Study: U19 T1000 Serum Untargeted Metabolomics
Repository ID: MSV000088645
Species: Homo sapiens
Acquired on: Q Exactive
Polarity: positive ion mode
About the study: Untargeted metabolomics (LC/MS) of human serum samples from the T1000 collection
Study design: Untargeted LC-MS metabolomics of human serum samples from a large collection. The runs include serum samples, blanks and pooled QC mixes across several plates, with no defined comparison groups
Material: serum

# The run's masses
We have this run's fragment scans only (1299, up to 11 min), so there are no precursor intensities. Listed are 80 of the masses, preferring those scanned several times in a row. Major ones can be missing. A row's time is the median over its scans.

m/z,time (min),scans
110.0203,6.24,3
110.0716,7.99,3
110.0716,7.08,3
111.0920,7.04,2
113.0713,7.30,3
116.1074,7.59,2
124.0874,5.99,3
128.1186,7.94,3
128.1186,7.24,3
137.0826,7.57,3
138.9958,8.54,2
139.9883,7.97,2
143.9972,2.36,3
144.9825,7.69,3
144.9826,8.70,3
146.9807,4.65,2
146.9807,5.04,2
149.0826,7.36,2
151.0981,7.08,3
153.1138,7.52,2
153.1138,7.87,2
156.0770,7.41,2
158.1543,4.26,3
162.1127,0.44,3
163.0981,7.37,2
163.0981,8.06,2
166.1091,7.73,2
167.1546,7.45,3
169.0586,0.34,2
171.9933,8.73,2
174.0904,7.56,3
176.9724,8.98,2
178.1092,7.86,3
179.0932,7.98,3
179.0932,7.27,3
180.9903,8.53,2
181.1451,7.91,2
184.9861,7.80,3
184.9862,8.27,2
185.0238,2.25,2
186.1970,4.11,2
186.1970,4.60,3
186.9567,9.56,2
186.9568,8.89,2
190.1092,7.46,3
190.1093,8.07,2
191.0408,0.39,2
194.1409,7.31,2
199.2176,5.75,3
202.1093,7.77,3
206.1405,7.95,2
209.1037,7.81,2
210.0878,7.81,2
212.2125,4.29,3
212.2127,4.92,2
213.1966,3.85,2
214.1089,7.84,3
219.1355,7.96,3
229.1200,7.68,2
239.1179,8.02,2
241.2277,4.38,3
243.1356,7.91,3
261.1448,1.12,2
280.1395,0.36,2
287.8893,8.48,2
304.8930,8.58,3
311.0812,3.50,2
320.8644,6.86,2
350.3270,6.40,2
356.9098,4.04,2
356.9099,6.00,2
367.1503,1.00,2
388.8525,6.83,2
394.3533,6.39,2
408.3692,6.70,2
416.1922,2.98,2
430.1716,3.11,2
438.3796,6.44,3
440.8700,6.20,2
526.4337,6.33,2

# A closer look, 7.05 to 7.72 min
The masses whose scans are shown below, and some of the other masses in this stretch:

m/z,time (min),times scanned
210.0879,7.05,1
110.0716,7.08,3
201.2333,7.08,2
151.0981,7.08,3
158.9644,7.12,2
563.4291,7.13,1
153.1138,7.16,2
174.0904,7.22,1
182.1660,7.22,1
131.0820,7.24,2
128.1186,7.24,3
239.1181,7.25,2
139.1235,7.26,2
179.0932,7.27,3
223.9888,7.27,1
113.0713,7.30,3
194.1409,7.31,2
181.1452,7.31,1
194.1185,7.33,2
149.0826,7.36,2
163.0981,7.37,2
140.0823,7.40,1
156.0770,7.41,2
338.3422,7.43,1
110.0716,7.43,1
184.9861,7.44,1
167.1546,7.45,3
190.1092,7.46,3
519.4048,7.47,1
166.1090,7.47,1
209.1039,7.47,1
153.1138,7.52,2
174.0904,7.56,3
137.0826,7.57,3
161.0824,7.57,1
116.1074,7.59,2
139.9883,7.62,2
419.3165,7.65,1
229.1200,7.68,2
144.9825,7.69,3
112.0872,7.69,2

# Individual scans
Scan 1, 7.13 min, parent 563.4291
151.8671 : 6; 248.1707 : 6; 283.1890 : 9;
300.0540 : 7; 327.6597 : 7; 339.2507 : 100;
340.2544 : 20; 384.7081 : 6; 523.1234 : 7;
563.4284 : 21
C32H60NaO6+; most likely C32H60O6 as [M+Na]+. No structure assigned. This ion alone may not settle the call. Confidence 0.81.
Peaks: 283.1890 C14H28NaO4+; 339.2507 C18H36NaO4+; 563.4284 precursor

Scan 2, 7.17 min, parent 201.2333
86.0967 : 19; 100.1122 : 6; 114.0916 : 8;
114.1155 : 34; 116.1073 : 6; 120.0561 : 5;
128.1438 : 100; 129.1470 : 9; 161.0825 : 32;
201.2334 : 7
C12H29N2+; most likely C12H28N2 as [M+H]+. No structure assigned. Confidence 0.83.
Peaks: 86.0967 C5H12N+; 100.1122 C6H14N+; 128.1438 C8H18N+ loss of C4H11N; 201.2334 precursor
Chance of each structure for C12H28N2 [M+H]+: 21% N,N,N',N'-tetraethylbutane-1,4-diamine, CCN(CC)CCCCN(CC)CC; 79% none of these

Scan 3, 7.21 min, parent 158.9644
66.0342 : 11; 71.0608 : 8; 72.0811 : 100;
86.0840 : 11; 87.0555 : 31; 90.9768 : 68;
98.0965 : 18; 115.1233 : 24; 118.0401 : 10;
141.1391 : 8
Formula: undetermined. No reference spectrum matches.

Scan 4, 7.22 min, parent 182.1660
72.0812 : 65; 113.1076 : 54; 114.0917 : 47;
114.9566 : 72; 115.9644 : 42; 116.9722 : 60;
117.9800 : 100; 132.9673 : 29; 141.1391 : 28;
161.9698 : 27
By mass alone: 141.1391 C8H17N2+, 113.1076 C6H13N2+, 72.0812 C4H10N+. Formula: undetermined. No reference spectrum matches.

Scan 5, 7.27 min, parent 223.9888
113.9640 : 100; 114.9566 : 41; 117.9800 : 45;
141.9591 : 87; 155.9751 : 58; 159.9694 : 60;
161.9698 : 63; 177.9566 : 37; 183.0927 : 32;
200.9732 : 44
Likely inorganic or metal-containing ion. Confidence 0.80.

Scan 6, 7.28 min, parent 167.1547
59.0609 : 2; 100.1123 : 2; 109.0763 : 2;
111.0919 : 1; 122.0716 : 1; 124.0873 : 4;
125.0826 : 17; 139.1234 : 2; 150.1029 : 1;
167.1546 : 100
Best ion formula, uncertain: C10H19N2+. May be an in-source fragment.

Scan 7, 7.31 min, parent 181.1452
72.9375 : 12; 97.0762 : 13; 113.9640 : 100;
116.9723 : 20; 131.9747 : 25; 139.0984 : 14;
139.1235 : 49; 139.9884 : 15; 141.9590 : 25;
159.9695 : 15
Best ion formula, uncertain: C9H17N4+. This spectrum alone may not be enough to confirm it. Some main peaks are unassigned, so the spectrum may be mixed.

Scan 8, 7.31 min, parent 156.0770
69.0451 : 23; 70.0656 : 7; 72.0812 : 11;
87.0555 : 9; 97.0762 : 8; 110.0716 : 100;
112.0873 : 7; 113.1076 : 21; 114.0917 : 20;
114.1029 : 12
[M+H]+ of C6H9N3O2; best candidate, uncertain: histidine, NC(Cc1c[nH]cn1)C(=O)O. Confidence 0.63.
Peaks: 69.0451 C3H5N2+ loss of C3H5NO2; 70.0656 C4H8N+ loss of C2H2N2O2; 72.0812 C4H10N+ loss of C2N2O2; 87.0555 C3H7N2O+ loss of C3H3NO; 97.0762 C5H9N2+ loss of CHNO2; 110.0716 C5H8N3+ loss of CH2O2; 112.0873 C5H10N3+ loss of CO2
Chance of each structure for C6H9N3O2 [M+H]+: 63% histidine, NC(Cc1c[nH]cn1)C(=O)O; 37% none of these

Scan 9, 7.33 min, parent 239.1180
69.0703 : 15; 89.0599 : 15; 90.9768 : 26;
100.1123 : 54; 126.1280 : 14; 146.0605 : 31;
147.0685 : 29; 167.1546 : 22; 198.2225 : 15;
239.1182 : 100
Best ion formula, uncertain: C15H15N2O+. A better scan would help confirm this.

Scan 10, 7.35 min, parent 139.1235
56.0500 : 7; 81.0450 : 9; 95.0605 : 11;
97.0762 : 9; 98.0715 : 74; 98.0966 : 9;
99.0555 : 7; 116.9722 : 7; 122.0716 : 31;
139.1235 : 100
Best ion formula, uncertain: C8H15N2+. This spectrum alone may not be enough to confirm it.

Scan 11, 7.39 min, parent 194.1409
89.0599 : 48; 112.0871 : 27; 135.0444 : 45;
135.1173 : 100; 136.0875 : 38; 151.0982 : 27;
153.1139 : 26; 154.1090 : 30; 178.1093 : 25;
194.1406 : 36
Best ion formula, uncertain: C9H16N5+. This ion alone may not settle the call. Confidence 0.86.
Peaks: 112.0871 C5H10N3+ loss of C4H6N2; 136.0875 C7H10N3+ loss of C2H6N2; 151.0982 C7H11N4+ loss of C2H5N; 153.1139 C7H13N4+ loss of C2H3N; 154.1090 C6H12N5+ loss of C3H4; 178.1093 C8H12N5+ loss of CH4; 194.1406 precursor

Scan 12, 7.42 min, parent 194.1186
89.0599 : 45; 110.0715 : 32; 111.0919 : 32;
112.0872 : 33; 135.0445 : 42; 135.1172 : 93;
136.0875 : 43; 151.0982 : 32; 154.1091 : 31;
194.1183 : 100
Best ion formula, uncertain: C11H16NO2+. This spectrum alone may not be enough to confirm it.

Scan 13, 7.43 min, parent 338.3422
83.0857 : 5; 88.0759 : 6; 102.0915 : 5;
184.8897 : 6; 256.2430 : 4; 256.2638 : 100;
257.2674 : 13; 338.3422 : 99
[M+H]+ of C22H43NO; probably N-cyclohexylhexadecanamide, CCCCCCCCCCCCCCCC(=O)NC1CCCCC1 or a near isomer. Confidence 0.74.
Peaks: 83.0857 C6H11+; 88.0759 C4H10NO+; 102.0915 C5H12NO+; 256.2638 C16H34NO+ loss of C6H10; 338.3422 precursor

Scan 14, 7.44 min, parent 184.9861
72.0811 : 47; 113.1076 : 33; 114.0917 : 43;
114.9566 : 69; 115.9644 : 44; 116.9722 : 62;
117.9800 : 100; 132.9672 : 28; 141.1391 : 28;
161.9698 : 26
Likely inorganic or metal-containing ion. A better scan would help confirm this. Confidence 0.78.

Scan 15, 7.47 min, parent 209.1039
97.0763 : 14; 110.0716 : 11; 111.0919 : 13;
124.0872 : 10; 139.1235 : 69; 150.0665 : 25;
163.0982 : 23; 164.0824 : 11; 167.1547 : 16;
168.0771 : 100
Best ion formula, uncertain: C9H13N4O2+. Confidence 0.88.
Peaks: 97.0763 C5H9N2+; 110.0716 C5H8N3+ loss of C4H5NO2; 111.0919 C6H11N2+ loss of C3H2N2O2; 124.0872 C6H10N3+ loss of C3H3NO2; 150.0665 C7H8N3O+ loss of C2H5NO; 163.0982 C8H11N4+ loss of CH2O2; 164.0824 C8H10N3O+ loss of CH3NO; 168.0771 C7H10N3O2+ loss of C2H3N

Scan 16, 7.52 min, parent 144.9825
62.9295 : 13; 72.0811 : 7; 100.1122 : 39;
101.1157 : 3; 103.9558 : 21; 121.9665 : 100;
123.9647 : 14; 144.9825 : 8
Likely inorganic or metal-containing ion. Confidence 0.80.

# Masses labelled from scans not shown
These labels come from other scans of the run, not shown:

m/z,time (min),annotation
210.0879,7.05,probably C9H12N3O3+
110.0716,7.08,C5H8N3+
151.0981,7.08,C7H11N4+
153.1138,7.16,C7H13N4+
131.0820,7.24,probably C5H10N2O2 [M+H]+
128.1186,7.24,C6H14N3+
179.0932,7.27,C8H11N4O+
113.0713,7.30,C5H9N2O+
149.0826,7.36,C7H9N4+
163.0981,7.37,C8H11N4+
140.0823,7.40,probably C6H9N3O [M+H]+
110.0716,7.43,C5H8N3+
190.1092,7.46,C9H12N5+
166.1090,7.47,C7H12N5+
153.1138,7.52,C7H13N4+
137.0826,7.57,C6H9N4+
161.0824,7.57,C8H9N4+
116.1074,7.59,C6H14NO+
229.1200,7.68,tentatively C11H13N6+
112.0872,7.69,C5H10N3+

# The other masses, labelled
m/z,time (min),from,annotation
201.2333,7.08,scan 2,probably C12H28N2 [M+H]+
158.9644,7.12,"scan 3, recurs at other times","not assigned (perhaps background, or a peak's tail)"
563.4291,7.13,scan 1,probably C32H60O6 [M+Na]+
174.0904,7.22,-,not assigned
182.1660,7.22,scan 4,not assigned
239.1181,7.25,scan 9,tentatively C15H15N2O+
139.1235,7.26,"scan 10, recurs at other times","tentatively C8H15N2+ (perhaps background, or a peak's tail)"
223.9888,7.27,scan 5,probably an inorganic or metal-containing ion
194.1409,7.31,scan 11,tentatively C9H16N5+
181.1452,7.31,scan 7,tentatively C9H17N4+ (the spectrum may be mixed)
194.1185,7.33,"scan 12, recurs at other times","tentatively C11H16NO2+ (perhaps background, or a peak's tail)"
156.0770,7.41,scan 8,"tentatively histidine, C6H9N3O2 [M+H]+"
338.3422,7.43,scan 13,"likely N-cyclohexylhexadecanamide or an isomer, C22H43NO [M+H]+, usually a lab contaminant"
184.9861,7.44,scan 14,probably an inorganic or metal-containing ion
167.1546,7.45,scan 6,tentatively C10H19N2+
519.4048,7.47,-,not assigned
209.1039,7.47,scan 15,tentatively C9H13N4O2+
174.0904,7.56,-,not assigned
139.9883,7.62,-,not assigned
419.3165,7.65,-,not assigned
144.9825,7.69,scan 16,probably an inorganic or metal-containing ion